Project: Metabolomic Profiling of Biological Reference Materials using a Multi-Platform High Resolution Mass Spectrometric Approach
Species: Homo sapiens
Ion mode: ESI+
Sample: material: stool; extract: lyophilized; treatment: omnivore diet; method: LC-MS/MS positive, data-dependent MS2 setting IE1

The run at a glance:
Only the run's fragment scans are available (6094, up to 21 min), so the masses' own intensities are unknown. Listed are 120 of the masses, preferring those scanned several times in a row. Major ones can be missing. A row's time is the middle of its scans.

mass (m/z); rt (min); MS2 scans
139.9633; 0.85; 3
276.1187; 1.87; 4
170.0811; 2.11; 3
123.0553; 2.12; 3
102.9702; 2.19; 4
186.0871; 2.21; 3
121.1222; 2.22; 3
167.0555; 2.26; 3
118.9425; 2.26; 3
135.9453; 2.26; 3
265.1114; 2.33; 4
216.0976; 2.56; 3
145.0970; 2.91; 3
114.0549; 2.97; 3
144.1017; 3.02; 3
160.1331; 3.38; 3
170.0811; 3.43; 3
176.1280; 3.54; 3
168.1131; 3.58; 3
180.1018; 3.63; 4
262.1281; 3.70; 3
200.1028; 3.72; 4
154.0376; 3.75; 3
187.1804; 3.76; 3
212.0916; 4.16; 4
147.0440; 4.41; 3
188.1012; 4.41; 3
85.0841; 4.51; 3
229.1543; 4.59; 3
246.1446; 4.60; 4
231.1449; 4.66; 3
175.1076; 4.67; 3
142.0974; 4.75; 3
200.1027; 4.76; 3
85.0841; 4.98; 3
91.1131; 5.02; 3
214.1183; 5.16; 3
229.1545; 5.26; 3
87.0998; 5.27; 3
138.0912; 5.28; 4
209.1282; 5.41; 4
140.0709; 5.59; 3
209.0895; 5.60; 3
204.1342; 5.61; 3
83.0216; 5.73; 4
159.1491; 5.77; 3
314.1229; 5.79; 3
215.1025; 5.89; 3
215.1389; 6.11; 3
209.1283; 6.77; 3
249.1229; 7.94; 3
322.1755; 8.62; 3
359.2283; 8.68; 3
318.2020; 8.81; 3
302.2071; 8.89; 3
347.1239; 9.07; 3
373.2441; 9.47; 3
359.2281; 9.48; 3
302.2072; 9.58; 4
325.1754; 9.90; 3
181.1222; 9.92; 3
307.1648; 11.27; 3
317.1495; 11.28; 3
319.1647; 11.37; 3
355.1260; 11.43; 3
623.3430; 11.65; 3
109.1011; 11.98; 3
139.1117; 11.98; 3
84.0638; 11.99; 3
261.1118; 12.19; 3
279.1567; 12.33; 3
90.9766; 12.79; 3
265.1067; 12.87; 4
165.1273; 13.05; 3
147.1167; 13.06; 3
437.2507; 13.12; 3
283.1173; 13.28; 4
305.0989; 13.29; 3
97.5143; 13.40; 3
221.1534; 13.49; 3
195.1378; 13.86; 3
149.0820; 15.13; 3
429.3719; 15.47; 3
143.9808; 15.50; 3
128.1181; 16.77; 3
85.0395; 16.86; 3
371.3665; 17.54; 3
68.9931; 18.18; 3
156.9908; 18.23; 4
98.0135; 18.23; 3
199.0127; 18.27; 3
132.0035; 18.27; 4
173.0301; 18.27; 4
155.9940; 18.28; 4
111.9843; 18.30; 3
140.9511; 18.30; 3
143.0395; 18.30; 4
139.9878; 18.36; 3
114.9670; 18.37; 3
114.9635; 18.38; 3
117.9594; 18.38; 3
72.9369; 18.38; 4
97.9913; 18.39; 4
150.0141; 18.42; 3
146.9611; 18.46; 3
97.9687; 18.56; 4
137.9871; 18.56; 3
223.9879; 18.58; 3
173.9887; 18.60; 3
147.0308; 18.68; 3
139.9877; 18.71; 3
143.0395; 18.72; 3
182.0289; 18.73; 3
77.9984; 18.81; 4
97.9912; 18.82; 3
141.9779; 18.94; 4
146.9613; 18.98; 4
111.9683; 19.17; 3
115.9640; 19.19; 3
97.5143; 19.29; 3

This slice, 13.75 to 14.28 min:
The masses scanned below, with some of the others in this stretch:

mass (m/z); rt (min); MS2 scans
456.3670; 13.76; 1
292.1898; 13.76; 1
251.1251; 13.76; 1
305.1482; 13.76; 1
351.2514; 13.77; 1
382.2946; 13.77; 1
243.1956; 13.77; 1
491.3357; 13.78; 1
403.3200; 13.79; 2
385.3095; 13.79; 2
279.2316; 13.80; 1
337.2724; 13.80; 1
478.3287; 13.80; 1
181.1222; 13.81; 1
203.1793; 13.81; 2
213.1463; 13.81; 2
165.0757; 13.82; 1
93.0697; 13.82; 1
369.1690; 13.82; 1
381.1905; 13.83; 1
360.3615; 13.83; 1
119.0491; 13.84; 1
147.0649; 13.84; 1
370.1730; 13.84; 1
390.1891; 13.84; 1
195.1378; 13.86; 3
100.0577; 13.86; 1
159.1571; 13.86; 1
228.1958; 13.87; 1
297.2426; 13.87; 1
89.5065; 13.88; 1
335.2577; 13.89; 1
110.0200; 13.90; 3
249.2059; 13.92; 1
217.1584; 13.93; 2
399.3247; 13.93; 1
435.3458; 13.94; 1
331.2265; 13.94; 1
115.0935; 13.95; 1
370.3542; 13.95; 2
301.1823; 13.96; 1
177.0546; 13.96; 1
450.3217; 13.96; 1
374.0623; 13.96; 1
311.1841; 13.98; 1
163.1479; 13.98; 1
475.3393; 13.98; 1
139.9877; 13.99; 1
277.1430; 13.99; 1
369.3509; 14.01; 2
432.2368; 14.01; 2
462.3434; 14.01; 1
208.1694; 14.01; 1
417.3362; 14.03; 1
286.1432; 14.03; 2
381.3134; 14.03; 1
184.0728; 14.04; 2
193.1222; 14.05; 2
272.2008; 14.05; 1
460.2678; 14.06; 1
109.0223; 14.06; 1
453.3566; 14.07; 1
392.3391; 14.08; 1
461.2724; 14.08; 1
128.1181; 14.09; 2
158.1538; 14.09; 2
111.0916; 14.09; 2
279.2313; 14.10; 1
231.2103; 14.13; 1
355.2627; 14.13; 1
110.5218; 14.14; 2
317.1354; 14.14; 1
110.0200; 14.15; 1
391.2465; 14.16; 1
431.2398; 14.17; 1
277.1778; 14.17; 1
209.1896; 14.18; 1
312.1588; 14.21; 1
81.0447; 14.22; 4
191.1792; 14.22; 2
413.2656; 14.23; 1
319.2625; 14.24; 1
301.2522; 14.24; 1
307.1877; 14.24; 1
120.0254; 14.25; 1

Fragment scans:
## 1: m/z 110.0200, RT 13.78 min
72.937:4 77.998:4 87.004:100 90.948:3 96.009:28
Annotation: Likely inorganic or metal-containing ion.

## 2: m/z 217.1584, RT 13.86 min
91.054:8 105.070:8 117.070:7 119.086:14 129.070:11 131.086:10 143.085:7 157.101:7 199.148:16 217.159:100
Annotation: Ion formula C15H21O+; adduct and structure open.
Assigned peaks: 91.054 C7H7+ loss of C8H14O; 105.070 C8H9+ loss of C7H12O; 117.070 C9H9+ loss of C6H12O; 119.086 C9H11+ loss of C6H10O; 129.070 C10H9+ loss of C5H12O; 131.086 C10H11+ loss of C5H10O; 143.085 C11H11+ loss of C4H10O; 157.101 C12H13+ loss of C3H8O; 199.148 C15H19+ loss of H2O; 217.159 C15H21O+ (precursor)

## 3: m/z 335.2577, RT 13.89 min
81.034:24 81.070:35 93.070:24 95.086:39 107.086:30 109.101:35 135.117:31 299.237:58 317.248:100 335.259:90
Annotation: Ion formula C21H35O3+; adduct and structure open.
Assigned peaks: 81.034 C5H5O+; 81.070 C6H9+; 93.070 C7H9+; 95.086 C7H11+; 107.086 C8H11+; 109.101 C8H13+; 135.117 C10H15+; 299.237 C21H31O+ loss of 2 H2O; 317.248 C21H33O2+ loss of H2O; 335.259 C21H35O3+ (precursor)

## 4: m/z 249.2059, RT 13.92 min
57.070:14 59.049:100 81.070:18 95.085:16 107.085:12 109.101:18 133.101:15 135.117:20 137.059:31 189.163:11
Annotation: Ion C13H29O4+, likely [M+H]+ of C13H28O4; structure open.
Assigned peaks: 57.070 C4H9+ loss of C9H20O4; 59.049 C3H7O+ loss of C10H22O3; 81.070 C6H9+; 95.085 C7H11+; 107.085 C8H11+; 109.101 C8H13+; 133.101 C10H13+; 135.117 C10H15+

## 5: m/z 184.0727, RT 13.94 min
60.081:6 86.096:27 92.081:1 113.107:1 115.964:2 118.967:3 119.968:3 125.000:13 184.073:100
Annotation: Phosphocholine, C[N+](C)(C)CCOP(=O)([O-])O; C5H15NO4P, [M]+. No standard was run.
Candidates for C5H14NO4P [M]+, with the chance of each: Phosphocholine, C[N+](C)(C)CCOP(=O)([O-])O 0.93; something else 0.07
Assigned peaks: 60.081 C3H10N+ protonated trimethylamine; 86.096 C5H12N+ loss of H3PO4; 125.000 C2H6O4P+ loss of C3H9N; 184.073 C5H15NO4P+ (precursor)

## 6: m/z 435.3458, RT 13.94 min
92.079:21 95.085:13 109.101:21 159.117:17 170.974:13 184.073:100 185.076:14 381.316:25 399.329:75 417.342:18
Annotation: By mass alone: 159.117 C12H15+, 109.101 C8H13+, 95.085 C7H11+.

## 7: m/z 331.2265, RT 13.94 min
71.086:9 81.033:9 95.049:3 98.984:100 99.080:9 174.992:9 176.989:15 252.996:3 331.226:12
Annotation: Ion formula C21H31O3+; adduct and structure open. A better scan would help confirm this. Some main peaks are unassigned, so the spectrum may be mixed.

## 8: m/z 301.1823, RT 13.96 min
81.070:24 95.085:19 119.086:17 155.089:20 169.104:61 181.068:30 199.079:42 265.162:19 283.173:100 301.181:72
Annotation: Formula candidates: C16H29O3S+ 0.83. Under C16H29O3S+: assigned product ions: 283.173 C16H27O2S+, 265.162 C16H25OS+, 199.079 C10H15O2S+, 169.104 C10H17S+, 155.089 C9H15S+, 119.086 C9H11+, 95.085 C7H11+, 81.070 C6H9+. Losses from the precursor: H2O to 283.173, 2 H2O to 265.162.

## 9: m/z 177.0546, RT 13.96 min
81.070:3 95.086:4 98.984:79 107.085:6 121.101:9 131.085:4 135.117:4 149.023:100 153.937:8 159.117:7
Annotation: Ion C10H9O3+, likely [M+H]+ of C10H8O3; structure open.
Candidates, with the chance of each: Monoethyl phthalate, CCOC(=O)c1ccccc1C(=O)O as [M+H-H2O]+ 0.16; 5-methoxy-3-methylidene-1-benzofuran-2-one, C=C1C(=O)Oc2ccc(OC)cc21 as [M+H]+ 0.09; 1a-methyl-7aH-oxireno[2,3-b]chromen-7-one, CC12Oc3ccccc3C(=O)C1O2 as [M+H]+ 0.07; something else 0.68
Assigned peaks: 149.023 C8H5O3+ loss of C2H4

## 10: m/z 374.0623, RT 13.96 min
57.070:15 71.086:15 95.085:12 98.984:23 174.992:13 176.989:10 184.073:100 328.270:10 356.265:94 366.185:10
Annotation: By mass alone: 95.085 C7H11+, 71.086 C5H11+, 57.070 C4H9+.

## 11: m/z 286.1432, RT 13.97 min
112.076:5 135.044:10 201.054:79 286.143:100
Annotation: C17H19NO3, seen as [M+H]+. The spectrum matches Piperine, O=C(C=CC=Cc1ccc2c(c1)OCO2)N1CCCCC1 (MSI level 2).
Assigned peaks: 112.076 C6H10NO+ (piece *C(=O)N1CCCCC1); 135.044 C8H7O2+ loss of C9H13NO; 201.054 C12H9O3+ (piece *C(=O)C=CC=Cc1ccc2c(c1)OCO2); 286.143 C17H20NO3+ (precursor)

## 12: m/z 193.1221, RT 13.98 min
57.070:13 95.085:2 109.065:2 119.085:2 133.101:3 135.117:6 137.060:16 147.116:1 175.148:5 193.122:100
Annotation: Ion C12H17O2+, likely [M+H]+ of C12H16O2; structure open.
Assigned peaks: 57.070 C4H9+ loss of C8H8O2; 95.085 C7H11+ loss of C5H6O2; 109.065 C7H9O+ loss of C5H8O; 119.085 C9H11+ loss of C3H6O2; 133.101 C10H13+ loss of C2H4O2; 135.117 C10H15+ loss of C2H2O2; 137.060 C8H9O2+ loss of C4H8; 147.116 C11H15+ loss of CH2O2; 193.122 C12H17O2+ (precursor)

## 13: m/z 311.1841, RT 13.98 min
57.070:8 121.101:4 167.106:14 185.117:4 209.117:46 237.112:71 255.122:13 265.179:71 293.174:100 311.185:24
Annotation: Ion formula C17H27O5+; adduct and structure open.
Assigned peaks: 57.070 C4H9+; 167.106 C10H15O2+ loss of C7H12O3; 185.117 C10H17O3+ loss of C7H10O2; 209.117 C12H17O3+ loss of C5H10O2; 237.112 C13H17O4+ loss of C4H10O; 255.122 C13H19O5+ loss of C4H8; 265.179 C16H25O3+ loss of CH2O2; 293.174 C17H25O4+ loss of H2O; 311.185 C17H27O5+ (precursor)

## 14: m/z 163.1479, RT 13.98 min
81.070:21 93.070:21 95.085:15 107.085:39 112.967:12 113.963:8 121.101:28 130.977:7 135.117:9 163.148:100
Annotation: Ion formula C12H19+; adduct and structure open.
Assigned peaks: 81.070 C6H9+ loss of C6H10; 93.070 C7H9+ loss of C5H10; 95.085 C7H11+ loss of C5H8; 107.085 C8H11+ loss of C4H8; 121.101 C9H13+ loss of C3H6; 135.117 C10H15+ loss of C2H4; 163.148 C12H19+ (precursor)

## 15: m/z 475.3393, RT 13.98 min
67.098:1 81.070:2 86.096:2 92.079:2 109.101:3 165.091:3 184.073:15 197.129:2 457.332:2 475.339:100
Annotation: By mass alone: 165.091 C10H13O2+, 109.101 C8H13+, 86.096 C5H12N+, 81.070 C6H9+.

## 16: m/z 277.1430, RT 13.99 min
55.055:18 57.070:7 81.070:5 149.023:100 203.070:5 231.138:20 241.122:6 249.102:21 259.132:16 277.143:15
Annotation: Ion formula C16H21O4+; adduct and structure open.
Assigned peaks: 55.055 C4H7+; 57.070 C4H9+; 81.070 C6H9+ loss of C10H12O4; 149.023 C8H5O3+ loss of C8H16O; 203.070 C12H11O3+ loss of C4H10O; 231.138 C15H19O2+ loss of CH2O2; 241.122 C16H17O2+ loss of 2 H2O; 259.132 C16H19O3+ loss of H2O; 277.143 C16H21O4+ (precursor)

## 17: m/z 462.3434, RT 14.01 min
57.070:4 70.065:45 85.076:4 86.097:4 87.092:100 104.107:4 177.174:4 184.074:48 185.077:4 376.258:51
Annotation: By mass alone: 87.092 C4H11N2+, 70.065 C4H8N+. Commonly read as 70.065 (proline immonium), though other structures fit.

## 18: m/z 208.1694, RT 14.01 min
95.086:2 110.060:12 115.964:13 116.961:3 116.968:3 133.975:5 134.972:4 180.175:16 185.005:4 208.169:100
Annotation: Ion formula probably C13H22NO+.

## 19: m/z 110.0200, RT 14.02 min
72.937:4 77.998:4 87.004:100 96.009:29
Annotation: Likely inorganic or metal-containing ion.

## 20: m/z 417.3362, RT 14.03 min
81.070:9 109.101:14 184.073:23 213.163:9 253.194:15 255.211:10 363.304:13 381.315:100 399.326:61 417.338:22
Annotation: Ion formula C27H45O3+; adduct and structure open. Class: Steroids and steroid derivatives.
Assigned peaks: 81.070 C6H9+; 109.101 C8H13+; 213.163 C16H21+; 255.211 C19H27+ loss of C8H18O3; 363.304 C27H39+ loss of 3 H2O; 381.315 C27H41O+ loss of 2 H2O; 399.326 C27H43O2+ loss of H2O; 417.338 C27H45O3+ (precursor)

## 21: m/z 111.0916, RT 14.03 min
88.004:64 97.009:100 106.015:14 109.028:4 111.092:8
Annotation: Ion formula C6H11N2+; adduct and structure open. A better scan would help confirm this. Some main peaks are unassigned, so the spectrum may be mixed.

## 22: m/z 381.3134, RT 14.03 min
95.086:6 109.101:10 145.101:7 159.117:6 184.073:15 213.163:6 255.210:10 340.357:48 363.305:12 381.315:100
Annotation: By mass alone: 159.117 C12H15+, 145.101 C11H13+, 109.101 C8H13+, 95.086 C7H11+.

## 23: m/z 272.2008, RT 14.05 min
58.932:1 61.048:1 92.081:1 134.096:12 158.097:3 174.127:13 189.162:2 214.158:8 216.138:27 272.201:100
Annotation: Ion C18H26NO+, likely [M+H]+ of C18H25NO; structure open.
Assigned peaks: 134.096 C9H12N+ loss of C9H14O; 158.097 C11H12N+ loss of C7H14O; 174.127 C12H16N+ loss of C6H10O; 214.158 C15H20N+ loss of C3H6O; 216.138 C14H18NO+ loss of C4H8; 272.201 C18H26NO+ (precursor)

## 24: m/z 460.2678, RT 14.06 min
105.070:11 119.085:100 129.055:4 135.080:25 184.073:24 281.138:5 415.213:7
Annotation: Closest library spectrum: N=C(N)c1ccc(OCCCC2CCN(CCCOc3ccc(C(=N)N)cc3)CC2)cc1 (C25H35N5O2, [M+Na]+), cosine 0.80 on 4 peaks; too weak to name it. Formula candidates: C26H38NO6+ 0.30. By mass alone: 135.080 C9H11O+, 119.085 C9H11+, 105.070 C8H9+.

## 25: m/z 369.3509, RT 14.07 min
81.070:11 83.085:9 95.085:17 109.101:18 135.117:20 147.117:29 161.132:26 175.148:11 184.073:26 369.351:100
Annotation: By mass alone: 161.132 C12H17+, 147.117 C11H15+, 135.117 C10H15+, 109.101 C8H13+, 95.085 C7H11+, 83.085 C6H11+, 81.070 C6H9+.

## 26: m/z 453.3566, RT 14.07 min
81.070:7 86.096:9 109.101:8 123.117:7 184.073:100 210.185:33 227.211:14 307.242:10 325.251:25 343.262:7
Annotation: By mass alone: 123.117 C9H15+, 109.101 C8H13+, 86.096 C5H12N+, 81.070 C6H9+.

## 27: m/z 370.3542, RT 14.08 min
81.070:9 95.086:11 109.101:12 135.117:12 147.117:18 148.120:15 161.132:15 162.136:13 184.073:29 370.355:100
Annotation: By mass alone: 161.132 C12H17+, 147.117 C11H15+, 135.117 C10H15+, 109.101 C8H13+, 95.086 C7H11+, 81.070 C6H9+.

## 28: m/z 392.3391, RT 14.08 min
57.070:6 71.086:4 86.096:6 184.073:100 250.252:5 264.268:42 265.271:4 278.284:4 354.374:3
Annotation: By mass alone: 86.096 C5H12N+, 57.070 C4H9+.

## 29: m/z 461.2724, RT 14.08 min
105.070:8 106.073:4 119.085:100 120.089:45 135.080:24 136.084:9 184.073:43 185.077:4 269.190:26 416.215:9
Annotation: By mass alone: 135.080 C9H11O+, 119.085 C9H11+, 105.070 C8H9+.

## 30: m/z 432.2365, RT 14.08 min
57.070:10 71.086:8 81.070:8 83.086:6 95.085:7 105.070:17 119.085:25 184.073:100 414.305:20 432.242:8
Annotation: Formula candidates: C24H34NO6+ 0.19. By mass alone: 119.085 C9H11+, 105.070 C8H9+, 95.085 C7H11+, 83.086 C6H11+, 81.070 C6H9+, 71.086 C5H11+, 57.070 C4H9+.

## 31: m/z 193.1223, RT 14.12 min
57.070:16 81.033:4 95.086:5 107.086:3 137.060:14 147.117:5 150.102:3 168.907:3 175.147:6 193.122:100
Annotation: Ion C12H17O2+, likely [M+H]+ of C12H16O2; structure open.
Assigned peaks: 57.070 C4H9+ loss of C8H8O2; 81.033 C5H5O+ loss of C7H12O; 95.086 C7H11+ loss of C5H6O2; 107.086 C8H11+ loss of C4H6O2; 137.060 C8H9O2+ loss of C4H8; 147.117 C11H15+ loss of CH2O2; 193.122 C12H17O2+ (precursor)

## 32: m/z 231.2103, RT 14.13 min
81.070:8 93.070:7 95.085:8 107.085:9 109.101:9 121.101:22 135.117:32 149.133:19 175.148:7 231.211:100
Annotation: Ion formula C17H27+; adduct and structure open.
Candidates for C17H28O [M+H-H2O]+, with the chance of each: OC1(C2CCC3CCCCC3C2)C2CCCCC21 0.11; 8-(cyclohepten-1-yl)spiro[4.5]decan-8-ol, OC1(C2=CCCCCC2)CCC2(CCCC2)CC1 0.05; di(cycloocten-1-yl)methanol, OC(C1=CCCCCCC1)C1=CCCCCCC1 0.04; something else 0.80
Assigned peaks: 81.070 C6H9+ loss of C11H18; 93.070 C7H9+ loss of C10H18; 95.085 C7H11+ loss of C10H16; 107.085 C8H11+ loss of C9H16; 109.101 C8H13+ loss of C9H14; 121.101 C9H13+ loss of C8H14; 135.117 C10H15+ loss of C7H12; 149.133 C11H17+ loss of C6H10; 175.148 C13H19+ loss of C4H8; 231.211 C17H27+ (precursor)

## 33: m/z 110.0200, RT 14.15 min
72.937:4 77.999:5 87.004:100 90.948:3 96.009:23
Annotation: Likely inorganic or metal-containing ion.

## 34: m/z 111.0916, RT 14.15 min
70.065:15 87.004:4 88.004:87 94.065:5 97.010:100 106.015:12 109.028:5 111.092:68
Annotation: Ion formula C6H11N2+; adduct and structure open. A better scan would help confirm this. Some main peaks are unassigned, so the spectrum may be mixed.

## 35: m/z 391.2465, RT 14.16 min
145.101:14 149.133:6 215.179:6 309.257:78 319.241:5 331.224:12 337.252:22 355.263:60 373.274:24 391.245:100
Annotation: Ion C21H36NaO5+, likely [M+Na]+ of C21H36O5; structure open.

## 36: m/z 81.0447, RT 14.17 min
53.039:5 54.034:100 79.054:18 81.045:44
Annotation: Ion C4H5N2+, likely [M+H]+ of C4H4N2; structure open. A better scan would help confirm this.
Candidates for C4H4N2 [M+H]+, with the chance of each: Pyridazine, c1ccnnc1 0.41; Pyrimidine, c1cncnc1 0.08; Pyrazine, c1cnccn1 0.06; something else 0.45
Assigned peaks: 54.034 C3H4N+ loss of HCN; 81.045 C4H5N2+ (precursor)

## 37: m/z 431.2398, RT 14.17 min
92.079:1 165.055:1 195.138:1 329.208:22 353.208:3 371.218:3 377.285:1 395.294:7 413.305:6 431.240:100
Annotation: Ion formula probably C23H36NaO6+.
Assigned peaks: 165.055 C9H9O3+; 195.138 C12H19O2+; 329.208 C19H30NaO3+ loss of C4H6O3; 353.208 C21H30NaO3+ loss of C2H6O3; 371.218 C21H32NaO4+ loss of C2H4O2; 431.240 C23H36NaO6+ (precursor)

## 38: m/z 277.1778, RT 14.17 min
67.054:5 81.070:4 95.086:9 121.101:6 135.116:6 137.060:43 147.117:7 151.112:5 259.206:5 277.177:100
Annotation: Ion formula probably C15H26NaO3+. Another ion of the same compound would help confirm this.
Assigned peaks: 67.054 C5H7+; 81.070 C6H9+ loss of C9H17NaO3; 95.086 C7H11+ loss of C8H15NaO3; 121.101 C9H13+ loss of C6H13NaO3; 135.116 C10H15+ loss of C5H11NaO3; 137.060 C8H9O2+; 147.117 C11H15+; 151.112 C10H15O+ loss of C5H11NaO2; 277.177 C15H26NaO3+ (precursor)

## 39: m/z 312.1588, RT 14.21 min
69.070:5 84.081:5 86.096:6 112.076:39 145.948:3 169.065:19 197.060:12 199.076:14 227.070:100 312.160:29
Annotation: [M+H]+ of C19H21NO3, probably Piperettine, O=C(C=CC=CC=Cc1ccc2c(c1)OCO2)N1CCCCC1.
Candidates for C19H21NO3 [M+H]+, with the chance of each: Piperettine, O=C(C=CC=CC=Cc1ccc2c(c1)OCO2)N1CCCCC1 0.70; something else 0.30
Assigned peaks: 69.070 C5H9+; 84.081 C5H10N+ tetrahydropyridinium (piperidine type); 86.096 C5H12N+ (piece *N1CCCCC1); 112.076 C6H10NO+ (piece *C(=O)N1CCCCC1); 169.065 C12H9O+ loss of C7H13NO2; 197.060 C13H9O2+ loss of C6H13NO; 199.076 C13H11O2+ (piece *C=CC=CC=Cc1ccc2c(c1)OCO2); 227.070 C14H11O3+ (piece *C(=O)C=CC=CC=Cc1ccc2c(c1)OCO2); 312.160 C19H22NO3+ (precursor)

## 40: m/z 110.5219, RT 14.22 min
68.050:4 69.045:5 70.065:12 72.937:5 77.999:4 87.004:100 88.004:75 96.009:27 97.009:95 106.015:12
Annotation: Unassigned.

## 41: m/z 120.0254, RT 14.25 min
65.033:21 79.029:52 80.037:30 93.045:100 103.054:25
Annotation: Not annotated.

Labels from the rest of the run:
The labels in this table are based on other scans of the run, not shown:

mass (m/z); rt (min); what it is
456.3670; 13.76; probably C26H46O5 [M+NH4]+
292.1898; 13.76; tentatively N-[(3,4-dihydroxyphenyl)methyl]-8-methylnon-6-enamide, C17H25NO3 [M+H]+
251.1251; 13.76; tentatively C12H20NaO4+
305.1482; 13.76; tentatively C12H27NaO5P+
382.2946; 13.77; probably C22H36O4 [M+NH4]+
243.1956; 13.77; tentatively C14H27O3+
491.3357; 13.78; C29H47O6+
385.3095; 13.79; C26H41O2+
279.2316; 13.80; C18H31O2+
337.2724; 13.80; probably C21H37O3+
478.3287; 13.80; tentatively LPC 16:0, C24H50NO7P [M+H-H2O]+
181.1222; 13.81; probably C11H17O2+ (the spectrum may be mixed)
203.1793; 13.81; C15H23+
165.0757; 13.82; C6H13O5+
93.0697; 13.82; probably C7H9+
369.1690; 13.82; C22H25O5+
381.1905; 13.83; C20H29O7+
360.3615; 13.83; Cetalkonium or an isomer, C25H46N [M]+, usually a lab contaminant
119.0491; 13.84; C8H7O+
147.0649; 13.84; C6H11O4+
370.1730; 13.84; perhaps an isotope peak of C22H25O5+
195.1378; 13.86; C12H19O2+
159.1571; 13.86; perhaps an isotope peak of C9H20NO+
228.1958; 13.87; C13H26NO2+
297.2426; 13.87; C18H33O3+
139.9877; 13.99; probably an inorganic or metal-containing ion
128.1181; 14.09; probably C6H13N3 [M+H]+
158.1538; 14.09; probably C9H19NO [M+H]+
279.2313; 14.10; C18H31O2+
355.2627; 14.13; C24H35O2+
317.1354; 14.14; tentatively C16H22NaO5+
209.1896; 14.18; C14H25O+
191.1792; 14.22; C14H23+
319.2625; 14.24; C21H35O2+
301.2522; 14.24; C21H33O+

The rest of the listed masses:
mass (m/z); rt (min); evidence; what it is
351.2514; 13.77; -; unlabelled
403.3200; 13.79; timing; probably [M+H-2H2O]+ of the molecule that gives 456.3670 (C26H46O5)
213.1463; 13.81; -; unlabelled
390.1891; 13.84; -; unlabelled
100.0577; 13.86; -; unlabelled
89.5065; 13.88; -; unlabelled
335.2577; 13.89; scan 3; C21H35O3+
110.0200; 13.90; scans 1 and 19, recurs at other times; probably an inorganic or metal-containing ion (perhaps background, or a peak's tail)
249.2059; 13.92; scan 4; probably C13H28O4 [M+H]+
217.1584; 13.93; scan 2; C15H21O+
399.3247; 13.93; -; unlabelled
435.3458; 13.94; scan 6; unlabelled
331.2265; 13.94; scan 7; probably C21H31O3+ (the spectrum may be mixed)
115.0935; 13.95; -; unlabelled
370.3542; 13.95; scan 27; unlabelled
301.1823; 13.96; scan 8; unlabelled
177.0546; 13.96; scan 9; probably C10H8O3 [M+H]+
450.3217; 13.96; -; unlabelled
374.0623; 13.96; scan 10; unlabelled
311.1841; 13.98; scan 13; C17H27O5+
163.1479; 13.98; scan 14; C12H19+
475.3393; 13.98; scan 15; unlabelled
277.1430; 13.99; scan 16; C16H21O4+
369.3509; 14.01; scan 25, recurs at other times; unlabelled (perhaps background, or a peak's tail)
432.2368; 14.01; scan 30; unlabelled
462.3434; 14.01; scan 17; unlabelled
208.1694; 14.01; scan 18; tentatively C13H22NO+
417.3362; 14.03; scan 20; C27H45O3+
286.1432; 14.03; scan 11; putatively Piperine, C17H19NO3 [M+H]+
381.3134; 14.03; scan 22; unlabelled
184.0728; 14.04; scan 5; Phosphocholine, C5H15NO4P [M]+
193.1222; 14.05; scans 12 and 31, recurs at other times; probably C12H16O2 [M+H]+ (perhaps background, or a peak's tail)
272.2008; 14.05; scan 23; probably C18H25NO [M+H]+
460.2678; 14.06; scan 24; unlabelled
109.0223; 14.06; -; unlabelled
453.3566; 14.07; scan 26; unlabelled
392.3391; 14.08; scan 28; unlabelled
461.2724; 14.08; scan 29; unlabelled
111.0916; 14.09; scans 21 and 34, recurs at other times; probably C6H11N2+ (the spectrum may be mixed) (perhaps background, or a peak's tail)
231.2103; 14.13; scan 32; C17H27+
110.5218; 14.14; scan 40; unlabelled
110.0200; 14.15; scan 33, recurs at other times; probably an inorganic or metal-containing ion (perhaps background, or a peak's tail)
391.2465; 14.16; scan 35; probably C21H36O5 [M+Na]+
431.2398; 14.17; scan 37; tentatively C23H36NaO6+
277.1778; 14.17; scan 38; tentatively C15H26NaO3+
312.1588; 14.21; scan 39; likely Piperettine, C19H21NO3 [M+H]+
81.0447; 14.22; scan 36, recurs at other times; probably C4H4N2 [M+H]+ (perhaps background, or a peak's tail)
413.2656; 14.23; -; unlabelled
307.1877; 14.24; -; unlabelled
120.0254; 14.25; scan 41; unlabelled

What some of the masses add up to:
- At 13.76 min, 2 masses probably come from one molecule, C26H46O5: 456.3670 [M+NH4]+ and 403.3200 [M+H-2H2O]+.